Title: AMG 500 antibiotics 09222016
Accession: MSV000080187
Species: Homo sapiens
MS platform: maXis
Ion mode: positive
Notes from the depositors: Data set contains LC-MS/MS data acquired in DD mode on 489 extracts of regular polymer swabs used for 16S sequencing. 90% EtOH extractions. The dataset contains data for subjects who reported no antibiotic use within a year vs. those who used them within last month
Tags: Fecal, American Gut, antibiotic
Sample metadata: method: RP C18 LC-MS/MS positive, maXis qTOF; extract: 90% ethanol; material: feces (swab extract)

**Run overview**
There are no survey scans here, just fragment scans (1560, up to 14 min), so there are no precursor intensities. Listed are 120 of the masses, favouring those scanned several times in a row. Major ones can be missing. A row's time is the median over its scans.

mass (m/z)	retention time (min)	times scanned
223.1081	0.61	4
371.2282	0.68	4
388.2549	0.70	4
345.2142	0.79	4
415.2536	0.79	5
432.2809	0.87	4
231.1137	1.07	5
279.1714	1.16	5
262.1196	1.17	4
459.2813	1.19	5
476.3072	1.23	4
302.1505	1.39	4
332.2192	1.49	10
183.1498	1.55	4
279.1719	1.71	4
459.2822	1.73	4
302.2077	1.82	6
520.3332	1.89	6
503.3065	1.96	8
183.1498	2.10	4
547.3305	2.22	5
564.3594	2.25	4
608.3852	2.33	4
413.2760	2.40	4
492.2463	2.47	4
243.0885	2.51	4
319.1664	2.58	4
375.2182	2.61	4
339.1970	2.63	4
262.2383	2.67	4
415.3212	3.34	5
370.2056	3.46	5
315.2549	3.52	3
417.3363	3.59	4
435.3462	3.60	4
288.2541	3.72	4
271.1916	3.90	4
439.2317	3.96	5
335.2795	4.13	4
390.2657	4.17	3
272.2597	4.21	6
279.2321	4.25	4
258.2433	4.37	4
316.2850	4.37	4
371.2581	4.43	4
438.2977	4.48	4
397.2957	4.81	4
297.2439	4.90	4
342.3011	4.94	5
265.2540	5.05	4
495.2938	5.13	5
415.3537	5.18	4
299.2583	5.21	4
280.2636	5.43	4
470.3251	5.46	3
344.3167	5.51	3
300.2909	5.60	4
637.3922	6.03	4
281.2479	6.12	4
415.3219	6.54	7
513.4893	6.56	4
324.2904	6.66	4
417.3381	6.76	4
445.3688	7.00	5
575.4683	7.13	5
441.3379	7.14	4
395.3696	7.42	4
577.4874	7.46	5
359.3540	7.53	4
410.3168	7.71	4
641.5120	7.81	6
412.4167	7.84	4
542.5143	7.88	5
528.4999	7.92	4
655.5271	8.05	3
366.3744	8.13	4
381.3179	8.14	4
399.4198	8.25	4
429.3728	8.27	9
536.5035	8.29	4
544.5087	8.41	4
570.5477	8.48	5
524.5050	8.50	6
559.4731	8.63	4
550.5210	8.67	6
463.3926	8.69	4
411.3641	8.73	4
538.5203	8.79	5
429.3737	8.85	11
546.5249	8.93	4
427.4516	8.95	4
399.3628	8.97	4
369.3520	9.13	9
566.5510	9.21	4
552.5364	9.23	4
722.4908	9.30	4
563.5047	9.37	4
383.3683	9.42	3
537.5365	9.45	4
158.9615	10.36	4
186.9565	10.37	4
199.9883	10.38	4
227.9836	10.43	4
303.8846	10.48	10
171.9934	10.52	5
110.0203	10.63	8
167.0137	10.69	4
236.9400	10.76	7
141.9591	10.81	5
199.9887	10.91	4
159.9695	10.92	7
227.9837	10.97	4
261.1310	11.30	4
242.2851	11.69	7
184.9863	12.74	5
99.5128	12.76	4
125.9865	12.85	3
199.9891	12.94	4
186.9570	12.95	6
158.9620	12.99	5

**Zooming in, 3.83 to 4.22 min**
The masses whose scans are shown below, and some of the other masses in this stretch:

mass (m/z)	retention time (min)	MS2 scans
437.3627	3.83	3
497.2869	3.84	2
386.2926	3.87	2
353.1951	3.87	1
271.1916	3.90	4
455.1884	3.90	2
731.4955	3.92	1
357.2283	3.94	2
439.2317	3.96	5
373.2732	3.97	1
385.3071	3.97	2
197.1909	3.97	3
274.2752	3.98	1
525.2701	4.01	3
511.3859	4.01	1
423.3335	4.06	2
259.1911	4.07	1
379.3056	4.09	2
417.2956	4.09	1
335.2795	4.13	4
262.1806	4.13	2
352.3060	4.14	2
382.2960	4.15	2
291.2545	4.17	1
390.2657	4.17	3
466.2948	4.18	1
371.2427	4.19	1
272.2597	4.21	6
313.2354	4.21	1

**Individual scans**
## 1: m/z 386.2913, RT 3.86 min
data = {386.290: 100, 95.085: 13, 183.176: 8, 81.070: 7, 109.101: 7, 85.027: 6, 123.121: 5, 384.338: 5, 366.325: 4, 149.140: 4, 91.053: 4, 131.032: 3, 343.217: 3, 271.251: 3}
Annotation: Lipid: CAR 14:1;O (C21H39NO5, [M+H]+). The places of the oxygens and of any double bond are not determined.
Fragment ions: 81.070: C6H9+; 91.053: C7H7+; 95.085: C7H11+; 109.101: C8H13+; 386.290: C21H40NO5+ (precursor)

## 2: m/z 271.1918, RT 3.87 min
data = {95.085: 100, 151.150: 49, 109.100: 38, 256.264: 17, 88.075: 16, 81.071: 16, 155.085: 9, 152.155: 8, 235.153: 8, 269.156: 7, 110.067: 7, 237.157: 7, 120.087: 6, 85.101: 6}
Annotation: Likely formula C15H26O4 ([M+H]+, ion C15H27O4+).
Fragment ions: 81.071: C6H9+; 85.101: C6H13+; 95.085: C7H11+; 109.100: C8H13+; 151.150: C11H19+; 155.085: C12H11+
Candidates for C15H26O4 [M+H]+, with the chance of each: [(Z)-2-acetyloxyundec-5-enyl] acetate, CCCCCC=CCCC(COC(C)=O)OC(C)=O 0.08; CC(=O)OCCC1C(C)(C)CCCC1(C)OC(C)=O 0.04; CCCCCC=CCC(CCOC(C)=O)OC(C)=O (in silico) 0.03; none of these 0.85

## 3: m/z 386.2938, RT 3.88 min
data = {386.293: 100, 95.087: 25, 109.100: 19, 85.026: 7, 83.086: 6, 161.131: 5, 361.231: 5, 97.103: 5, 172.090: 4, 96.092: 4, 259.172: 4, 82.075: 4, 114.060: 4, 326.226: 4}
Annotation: Fragments with one fitting formula: 83.086 C6H11+.

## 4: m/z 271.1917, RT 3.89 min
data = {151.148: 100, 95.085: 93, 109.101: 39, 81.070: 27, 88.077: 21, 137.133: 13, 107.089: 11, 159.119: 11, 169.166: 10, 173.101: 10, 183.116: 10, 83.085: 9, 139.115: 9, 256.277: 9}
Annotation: Likely formula C15H26O4 ([M+H]+, ion C15H27O4+).
Fragment ions: 81.070: C6H9+; 83.085: C6H11+; 95.085: C7H11+; 109.101: C8H13+; 137.133: C10H17+; 151.148: C11H19+; 183.116: C14H15+
Candidates for C15H26O4 [M+H]+, with the chance of each: [(Z)-2-acetyloxyundec-5-enyl] acetate, CCCCCC=CCCC(COC(C)=O)OC(C)=O 0.08; CC(=O)OCCC1C(C)(C)CCCC1(C)OC(C)=O 0.04; CCCCCC=CCC(CCOC(C)=O)OC(C)=O (in silico) 0.03; none of these 0.85

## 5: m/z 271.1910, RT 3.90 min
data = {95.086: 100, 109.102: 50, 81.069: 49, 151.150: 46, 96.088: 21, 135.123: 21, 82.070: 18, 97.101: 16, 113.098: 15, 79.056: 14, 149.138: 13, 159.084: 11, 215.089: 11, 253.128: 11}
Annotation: Likely formula C15H26O4 ([M+H]+, ion C15H27O4+).
Fragment ions: 81.069: C6H9+; 95.086: C7H11+; 97.101: C7H13+; 109.102: C8H13+

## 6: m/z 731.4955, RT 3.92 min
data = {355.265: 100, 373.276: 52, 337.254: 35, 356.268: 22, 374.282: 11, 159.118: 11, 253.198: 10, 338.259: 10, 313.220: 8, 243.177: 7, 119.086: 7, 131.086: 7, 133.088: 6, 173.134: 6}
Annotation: Fragments with one fitting formula: 173.134 C13H17+, 159.118 C12H15+, 131.086 C10H11+, 119.086 C9H11+.

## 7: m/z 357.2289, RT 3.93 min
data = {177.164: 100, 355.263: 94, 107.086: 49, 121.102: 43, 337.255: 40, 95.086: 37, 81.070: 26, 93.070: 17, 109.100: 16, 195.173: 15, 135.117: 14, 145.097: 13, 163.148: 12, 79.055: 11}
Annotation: Likely formula C19H32O6 ([M+H]+, ion C19H33O6+). This scan alone may not settle the call.
Fragment ions: 79.055: C6H7+; 81.070: C6H9+; 93.070: C7H9+; 95.086: C7H11+; 107.086: C8H11+; 109.100: C8H13+; 121.102: C9H13+; 135.117: C10H15+; 163.148: C12H19+; 177.164: C13H21+

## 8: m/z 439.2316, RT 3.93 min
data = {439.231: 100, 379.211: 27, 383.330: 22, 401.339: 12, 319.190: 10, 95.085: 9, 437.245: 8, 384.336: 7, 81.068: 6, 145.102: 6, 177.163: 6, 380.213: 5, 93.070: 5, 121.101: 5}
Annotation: Likely formula C21H36O8 ([M+Na]+, ion C21H36NaO8+). This scan alone may not settle the call.
Fragment ions: 93.070: C7H9+; 95.085: C7H11+; 121.101: C9H13+; 145.102: C11H13+; 177.163: C13H21+; 439.231: C21H36NaO8+ (precursor)

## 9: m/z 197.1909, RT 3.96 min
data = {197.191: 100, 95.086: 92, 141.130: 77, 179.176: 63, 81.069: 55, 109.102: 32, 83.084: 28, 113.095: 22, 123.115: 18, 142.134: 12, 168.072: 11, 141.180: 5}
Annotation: Likely formula C13H24O ([M+H]+, ion C13H25O+).
Fragment ions: 81.069: C6H9+; 83.084: C6H11+; 95.086: C7H11+; 109.102: C8H13+ (loss of C5H12O); 113.095: C7H13O+ (loss of C6H12); 197.191: C13H25O+ (precursor)

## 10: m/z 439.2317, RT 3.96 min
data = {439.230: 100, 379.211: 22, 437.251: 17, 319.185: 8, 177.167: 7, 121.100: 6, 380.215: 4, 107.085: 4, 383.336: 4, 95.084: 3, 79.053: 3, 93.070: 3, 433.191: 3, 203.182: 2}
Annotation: Ion formula probably C21H36NaO8+. This scan alone may not settle the call.

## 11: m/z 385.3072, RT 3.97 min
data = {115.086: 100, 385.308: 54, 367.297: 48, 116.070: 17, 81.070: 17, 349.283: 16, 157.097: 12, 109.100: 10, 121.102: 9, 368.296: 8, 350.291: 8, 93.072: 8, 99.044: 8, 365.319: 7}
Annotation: Likely formula C21H40N2O4 ([M+H]+, ion C21H41N2O4+). Class: Carboxylic acids and derivatives.
Fragment ions: 81.070: C6H9+; 99.044: C5H7O2+; 115.086: C5H11N2O+; 116.070: C5H10NO2+; 121.102: C9H13+; 157.097: C7H13N2O2+; 349.283: C21H37N2O2+ (loss of 2 H2O); 367.297: C21H39N2O3+ (loss of H2O); 385.308: C21H41N2O4+ (precursor)

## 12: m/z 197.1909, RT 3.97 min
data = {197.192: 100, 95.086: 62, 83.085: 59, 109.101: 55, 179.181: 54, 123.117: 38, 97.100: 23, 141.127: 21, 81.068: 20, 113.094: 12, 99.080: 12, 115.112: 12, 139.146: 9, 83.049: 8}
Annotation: Likely formula C13H24O ([M+H]+, ion C13H25O+).
Fragment ions: 83.049: C5H7O+; 83.085: C6H11+; 95.086: C7H11+; 97.100: C7H13+; 99.080: C6H11O+ (loss of C7H14); 109.101: C8H13+ (loss of C5H12O); 115.112: C7H15O+ (loss of C6H10); 123.117: C9H15+ (loss of C4H10O); 141.127: C9H17O+ (loss of C4H8); 179.181: C13H23+ (loss of H2O); 197.192: C13H25O+ (precursor)

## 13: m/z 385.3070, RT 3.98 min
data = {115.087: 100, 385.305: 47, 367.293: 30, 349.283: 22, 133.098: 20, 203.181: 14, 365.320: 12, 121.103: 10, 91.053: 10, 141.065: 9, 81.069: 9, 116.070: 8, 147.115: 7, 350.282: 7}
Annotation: Likely formula C21H40N2O4 ([M+H]+, ion C21H41N2O4+).
Fragment ions: 81.069: C6H9+; 115.087: C5H11N2O+; 116.070: C5H10NO2+; 133.098: C5H13N2O2+; 141.065: C6H9N2O2+; 203.181: C15H23+; 349.283: C21H37N2O2+ (loss of 2 H2O); 385.305: C21H41N2O4+ (precursor)
Candidates for C21H40N2O4 [M+H]+, with the chance of each: 2,5-bis(octanoylamino)pentanoic acid, CCCCCCCC(=O)NCCCC(NC(=O)CCCCCCC)C(=O)O 0.13; CCCCCCCCC(=O)CCCCCCC(=O)NC(CCCN)C(=O)O (in silico) 0.08; none of these 0.79

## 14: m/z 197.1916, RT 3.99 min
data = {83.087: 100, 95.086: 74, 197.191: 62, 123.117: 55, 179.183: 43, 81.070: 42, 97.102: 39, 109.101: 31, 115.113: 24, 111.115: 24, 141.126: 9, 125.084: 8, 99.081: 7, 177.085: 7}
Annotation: The ion is C13H25O+.
Fragment ions: 81.070: C6H9+; 83.087: C6H11+; 95.086: C7H11+; 97.102: C7H13+; 99.081: C6H11O+ (loss of C7H14); 109.101: C8H13+ (loss of C5H12O); 115.113: C7H15O+ (loss of C6H10); 123.117: C9H15+ (loss of C4H10O); 197.191: C13H25O+ (precursor)

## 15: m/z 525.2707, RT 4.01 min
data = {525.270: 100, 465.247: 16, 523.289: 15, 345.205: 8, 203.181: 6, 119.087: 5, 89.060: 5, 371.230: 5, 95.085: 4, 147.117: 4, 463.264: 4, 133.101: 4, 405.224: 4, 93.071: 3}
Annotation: Neutral losses: C2H4O2 to 465.247, C6H12O6 to 345.205. Fragments with one fitting formula: 147.117 C11H15+, 119.087 C9H11+, 89.060 C4H9O2+. Commonly read as 89.060 (polyethylene glycol unit), though other structures fit.

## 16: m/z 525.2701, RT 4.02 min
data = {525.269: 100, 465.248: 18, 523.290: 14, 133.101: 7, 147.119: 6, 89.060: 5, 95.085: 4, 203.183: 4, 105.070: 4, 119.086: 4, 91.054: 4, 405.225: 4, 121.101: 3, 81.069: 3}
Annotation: Neutral losses: C2H4O2 to 465.248. Fragments with one fitting formula: 121.101 C9H13+, 119.086 C9H11+, 105.070 C8H9+, 95.085 C7H11+, 89.060 C4H9O2+. Commonly read as 89.060 (polyethylene glycol unit), though other structures fit.

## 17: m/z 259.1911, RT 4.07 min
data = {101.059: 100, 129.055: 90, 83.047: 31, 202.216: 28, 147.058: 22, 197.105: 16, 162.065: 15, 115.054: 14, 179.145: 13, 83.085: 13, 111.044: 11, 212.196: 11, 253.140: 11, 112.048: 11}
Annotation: Likely formula C14H26O4 ([M+H]+, ion C14H27O4+). Class: Fatty Acyls.
Fragment ions: 83.085: C6H11+; 101.059: C5H9O2+; 111.044: C6H7O2+; 115.054: C9H7+; 129.055: C6H9O3+
Candidates for C14H26O4 [M+H]+, with the chance of each: Diisobutyl adipate, CC(C)COC(=O)CCCCC(=O)OCC(C)C 0.32; dibutyladipate, CCCCOC(=O)CCCCC(=O)OCCCC 0.11; none of these 0.57

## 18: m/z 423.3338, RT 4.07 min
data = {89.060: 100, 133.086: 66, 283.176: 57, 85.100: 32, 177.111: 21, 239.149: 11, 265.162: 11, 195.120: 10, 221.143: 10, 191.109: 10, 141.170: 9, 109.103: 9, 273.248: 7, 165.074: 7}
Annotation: Tentatively CCCCCCCCCCOCCOCCOCCOCCOCCOCCO or a related isomer (C22H46O7, [M+H]+). Class: Organooxygen compounds.
Fragment ions: 85.100: C6H13+; 89.060: C4H9O2+; 133.086: C6H13O3+; 177.111: C8H17O4+; 239.149: C10H23O6+; 283.176: C12H27O7+

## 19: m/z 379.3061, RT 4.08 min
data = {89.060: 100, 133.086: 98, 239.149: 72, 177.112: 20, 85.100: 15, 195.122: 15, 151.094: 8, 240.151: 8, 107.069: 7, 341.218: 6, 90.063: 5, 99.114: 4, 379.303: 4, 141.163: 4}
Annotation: Likely formula C20H42O6 ([M+H]+, ion C20H43O6+). Class: Organooxygen compounds.
Fragment ions: 85.100: C6H13+; 89.060: C4H9O2+; 107.069: C4H11O3+; 133.086: C6H13O3+; 141.163: C10H21+; 177.112: C8H17O4+; 195.122: C8H19O5+; 239.149: C10H23O6+; 379.303: C20H43O6+ (precursor)
Candidates for C20H42O6 [M+H]+, with the chance of each: 2-[2-[2-[2-(2-decoxyethoxy)ethoxy]ethoxy]ethoxy]ethanol, CCCCCCCCCCOCCOCCOCCOCCOCCO 0.43; CCCCCCCCC(C)OCCOCCOCCOCCOCCO 0.17; CCCCCCC(C)CCOCCOCCOCCOCCOCCO 0.04; none of these 0.36

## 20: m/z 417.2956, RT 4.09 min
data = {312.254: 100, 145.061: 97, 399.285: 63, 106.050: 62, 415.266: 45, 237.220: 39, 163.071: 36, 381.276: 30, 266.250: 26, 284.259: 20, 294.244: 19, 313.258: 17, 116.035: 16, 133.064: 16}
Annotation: Likely formula C21H40N2O6 ([M+H]+, ion C21H41N2O6+). Class: Carboxylic acids and derivatives.
Fragment ions: 106.050: C3H8NO3+; 116.035: C4H6NO3+; 133.064: C9H9O+; 145.061: C5H9N2O3+; 163.071: C5H11N2O4+; 237.220: C16H29O+; 266.250: C17H32NO+; 284.259: C17H34NO2+; 294.244: C18H32NO2+; 312.254: C18H34NO3+; 381.276: C21H37N2O4+ (loss of 2 H2O); 399.285: C21H39N2O5+ (loss of H2O)
Candidates for C21H40N2O6 [M+H]+, with the chance of each: CCCCCCCCCCCCCC(O)CC(=O)NCC(=O)NC(CO)C(=O)O (in silico) 0.15; CC(C)CCCCCCCCCCC(O)CC(=O)NCC(=O)NC(CO)C(=O)O (in silico) 0.06; none of these 0.79

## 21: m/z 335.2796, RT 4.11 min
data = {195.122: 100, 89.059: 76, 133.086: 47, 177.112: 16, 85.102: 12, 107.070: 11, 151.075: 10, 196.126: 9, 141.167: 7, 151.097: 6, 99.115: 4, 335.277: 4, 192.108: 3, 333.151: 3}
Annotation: Tentatively 2-[2-[2-(2-decoxyethoxy)ethoxy]ethoxy]ethanol, CCCCCCCCCCOCCOCCOCCOCCO or a related isomer (C18H38O5, [M+H]+). Class: Organooxygen compounds.
Fragment ions: 85.102: C6H13+; 107.070: C4H11O3+; 151.097: C6H15O4+; 195.122: C8H19O5+; 335.277: C18H39O5+ (precursor)

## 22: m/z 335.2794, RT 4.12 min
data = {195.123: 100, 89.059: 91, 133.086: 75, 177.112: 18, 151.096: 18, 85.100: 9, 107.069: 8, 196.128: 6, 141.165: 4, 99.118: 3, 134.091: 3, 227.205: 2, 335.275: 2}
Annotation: Tentatively 2-[2-[2-(2-decoxyethoxy)ethoxy]ethoxy]ethanol, CCCCCCCCCCOCCOCCOCCOCCO or a related isomer (C18H38O5, [M+H]+). Class: Organooxygen compounds.
Fragment ions: 85.100: C6H13+; 107.069: C4H11O3+; 141.165: C10H21+; 151.096: C6H15O4+; 195.123: C8H19O5+

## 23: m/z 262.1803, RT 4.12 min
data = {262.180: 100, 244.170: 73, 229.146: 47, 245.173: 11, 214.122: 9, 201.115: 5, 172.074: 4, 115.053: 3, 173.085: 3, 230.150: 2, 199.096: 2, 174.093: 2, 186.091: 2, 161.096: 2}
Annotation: Likely formula C16H23NO2 ([M+H]+, ion C16H24NO2+).
Fragment ions: 214.122: C14H16NO+; 244.170: C16H22NO+ (loss of H2O); 262.180: C16H24NO2+ (precursor)

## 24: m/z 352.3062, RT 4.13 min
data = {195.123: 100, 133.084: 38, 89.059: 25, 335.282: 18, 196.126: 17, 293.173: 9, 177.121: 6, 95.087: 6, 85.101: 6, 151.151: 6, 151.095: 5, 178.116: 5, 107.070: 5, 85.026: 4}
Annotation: Appears at about the same time as scan 21, and the two masses fit one molecule, C18H38O5, as [M+H]+ there and [M+NH4]+ here. That would make the ion C18H42NO5+.
Fragment ions: 85.101: C6H13+; 107.070: C4H11O3+; 195.123: C8H19O5+; 335.282: C18H39O5+ (loss of NH3)
Candidates for C18H38O5 [M+NH4]+, with the chance of each: 2-[2-[2-(2-decoxyethoxy)ethoxy]ethoxy]ethanol, CCCCCCCCCCOCCOCCOCCOCCO 0.24; none of these 0.76

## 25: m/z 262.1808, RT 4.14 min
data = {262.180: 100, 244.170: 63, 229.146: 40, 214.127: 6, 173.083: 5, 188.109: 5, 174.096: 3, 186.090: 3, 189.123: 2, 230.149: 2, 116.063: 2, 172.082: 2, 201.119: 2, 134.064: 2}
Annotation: The ion is C16H24NO2+. This scan alone may not settle the call.
Fragment ions: 244.170: C16H22NO+ (loss of H2O); 262.180: C16H24NO2+ (precursor)

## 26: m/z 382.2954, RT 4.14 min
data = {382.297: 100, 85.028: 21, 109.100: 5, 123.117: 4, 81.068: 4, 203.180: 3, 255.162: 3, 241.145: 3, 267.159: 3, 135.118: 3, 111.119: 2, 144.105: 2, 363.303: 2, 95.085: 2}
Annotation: The ion is C22H40NO4+.
Fragment ions: 85.028: C4H5O2+; 95.085: C7H11+; 123.117: C9H15+; 135.118: C10H15+; 203.180: C15H23+; 241.145: C13H21O4+; 267.159: C15H23O4+; 382.297: C22H40NO4+ (precursor)

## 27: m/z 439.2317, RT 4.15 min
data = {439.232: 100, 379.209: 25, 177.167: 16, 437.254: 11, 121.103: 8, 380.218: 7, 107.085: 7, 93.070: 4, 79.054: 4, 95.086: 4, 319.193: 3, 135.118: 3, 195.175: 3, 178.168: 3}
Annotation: Likely formula C21H36O8 ([M+Na]+, ion C21H36NaO8+). Class: Carboxylic acids and derivatives.
Fragment ions: 79.054: C6H7+; 93.070: C7H9+; 95.086: C7H11+; 107.085: C8H11+; 135.118: C10H15+; 195.175: C13H23O+; 319.193: C19H27O4+; 379.209: C19H32NaO6+ (loss of C2H4O2); 439.232: C21H36NaO8+ (precursor)

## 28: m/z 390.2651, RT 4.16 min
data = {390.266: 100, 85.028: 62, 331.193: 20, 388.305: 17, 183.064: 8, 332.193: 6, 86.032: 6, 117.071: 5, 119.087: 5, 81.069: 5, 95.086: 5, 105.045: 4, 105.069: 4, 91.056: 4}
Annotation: The ion is C23H36NO4+. Class: Fatty Acyls.
Fragment ions: 81.069: C6H9+; 85.028: C4H5O2+; 95.086: C7H11+; 105.069: C8H9+; 119.087: C9H11+; 183.064: C9H11O4+; 331.193: C20H27O4+ (loss of C3H9N); 390.266: C23H36NO4+ (precursor)

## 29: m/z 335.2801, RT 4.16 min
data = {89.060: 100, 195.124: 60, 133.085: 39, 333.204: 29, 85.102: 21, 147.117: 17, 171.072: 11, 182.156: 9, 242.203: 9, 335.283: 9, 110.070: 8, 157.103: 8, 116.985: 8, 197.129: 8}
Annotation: Ion formula probably C18H39O5+.
Fragment ions: 85.102: C6H13+; 147.117: C11H15+; 195.124: C8H19O5+; 335.283: C18H39O5+ (precursor)
Candidates for C18H38O5 [M+H]+, with the chance of each: 2-[2-[2-(2-decoxyethoxy)ethoxy]ethoxy]ethanol, CCCCCCCCCCOCCOCCOCCOCCO 0.39; none of these 0.61

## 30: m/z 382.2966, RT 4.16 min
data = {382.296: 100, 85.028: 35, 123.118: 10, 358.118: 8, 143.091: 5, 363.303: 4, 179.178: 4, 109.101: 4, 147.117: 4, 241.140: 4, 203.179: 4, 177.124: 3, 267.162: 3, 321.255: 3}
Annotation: Ion formula probably C22H40NO4+.
Fragment ions: 85.028: C4H5O2+; 109.101: C8H13+; 123.118: C9H15+; 147.117: C11H15+; 179.178: C13H23+; 203.179: C15H23+; 382.296: C22H40NO4+ (precursor)

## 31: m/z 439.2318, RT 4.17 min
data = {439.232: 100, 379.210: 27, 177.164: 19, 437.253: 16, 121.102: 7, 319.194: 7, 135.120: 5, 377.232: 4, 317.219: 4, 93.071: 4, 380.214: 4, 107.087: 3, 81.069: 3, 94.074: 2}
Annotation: Likely formula C21H36O8 ([M+Na]+, ion C21H36NaO8+). Class: Carboxylic acids and derivatives.
Fragment ions: 93.071: C7H9+; 107.087: C8H11+; 121.102: C9H13+; 177.164: C13H21+; 377.232: C20H34NaO5+ (loss of CH2O3); 379.210: C19H32NaO6+ (loss of C2H4O2); 439.232: C21H36NaO8+ (precursor)

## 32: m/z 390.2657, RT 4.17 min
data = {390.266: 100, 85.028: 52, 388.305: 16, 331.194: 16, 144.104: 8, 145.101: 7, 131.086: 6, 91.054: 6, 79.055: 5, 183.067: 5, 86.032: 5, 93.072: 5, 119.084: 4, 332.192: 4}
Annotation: A weak lead: CAR 16:5, C23H35NO4, [M+H]+.
Fragment ions: 79.055: C6H7+; 85.028: C4H5O2+; 91.054: C7H7+; 131.086: C10H11+; 145.101: C11H13+; 390.266: C23H36NO4+ (precursor)

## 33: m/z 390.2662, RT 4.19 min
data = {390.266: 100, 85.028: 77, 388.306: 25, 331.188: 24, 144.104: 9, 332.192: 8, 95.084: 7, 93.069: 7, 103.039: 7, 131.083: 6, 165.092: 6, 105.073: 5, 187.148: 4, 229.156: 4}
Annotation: The ion is C23H36NO4+. Class: Fatty Acyls.
Fragment ions: 85.028: C4H5O2+; 93.069: C7H9+; 103.039: C4H7O3+; 165.092: C10H13O2+; 187.148: C14H19+; 331.188: C20H27O4+ (loss of C3H9N); 390.266: C23H36NO4+ (precursor)

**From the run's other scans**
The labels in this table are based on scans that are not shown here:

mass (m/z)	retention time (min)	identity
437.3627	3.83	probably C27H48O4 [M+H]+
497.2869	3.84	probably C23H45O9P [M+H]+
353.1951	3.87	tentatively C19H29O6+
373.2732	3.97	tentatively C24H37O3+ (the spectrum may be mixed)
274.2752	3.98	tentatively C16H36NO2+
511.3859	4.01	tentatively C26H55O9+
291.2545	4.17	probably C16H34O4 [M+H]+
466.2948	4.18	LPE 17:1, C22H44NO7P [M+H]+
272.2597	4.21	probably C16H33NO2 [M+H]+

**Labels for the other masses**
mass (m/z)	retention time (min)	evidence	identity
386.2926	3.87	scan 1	CAR 14:1;O, C21H39NO5 [M+H]+
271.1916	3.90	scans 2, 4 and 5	probably C15H26O4 [M+H]+
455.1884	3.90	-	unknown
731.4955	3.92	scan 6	unknown
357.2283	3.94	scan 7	probably C19H32O6 [M+H]+
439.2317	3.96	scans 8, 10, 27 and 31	probably C21H36O8 [M+Na]+
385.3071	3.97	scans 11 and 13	probably C21H40N2O4 [M+H]+
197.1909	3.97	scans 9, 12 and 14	probably C13H24O [M+H]+
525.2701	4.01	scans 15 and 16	unknown
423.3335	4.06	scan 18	tentatively CCCCCCCCCCOCCOCCOCCOCCOCCOCCO or an isomer, C22H46O7 [M+H]+, usually a lab contaminant
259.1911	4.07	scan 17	probably C14H26O4 [M+H]+
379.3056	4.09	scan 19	probably C20H42O6 [M+H]+
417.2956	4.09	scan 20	probably C21H40N2O6 [M+H]+
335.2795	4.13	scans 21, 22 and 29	tentatively 2-[2-[2-(2-decoxyethoxy)ethoxy]ethoxy]ethanol or an isomer, C18H38O5 [M+H]+, usually a lab contaminant
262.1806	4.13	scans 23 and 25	probably C16H23NO2 [M+H]+
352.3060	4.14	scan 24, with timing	probably [M+NH4]+ of the molecule that gives 335.2795 (C18H38O5), usually a lab contaminant
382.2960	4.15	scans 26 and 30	C22H40NO4+
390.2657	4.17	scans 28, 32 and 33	tentatively CAR 16:5, C23H35NO4 [M+H]+
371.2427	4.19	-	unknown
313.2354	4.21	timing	probably [M+Na]+ of the molecule that gives 291.2545 (C16H34O4)

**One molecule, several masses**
- At 4.13 min, 2 masses probably come from one molecule, tentatively 2-[2-[2-(2-decoxyethoxy)ethoxy]ethoxy]ethanol or an isomer (C18H38O5), usually a lab contaminant: 335.2795 [M+H]+ and 352.3060 [M+NH4]+.
- At 4.17 min, 2 masses probably come from one molecule, C16H34O4: 291.2545 [M+H]+ and 313.2354 [M+Na]+.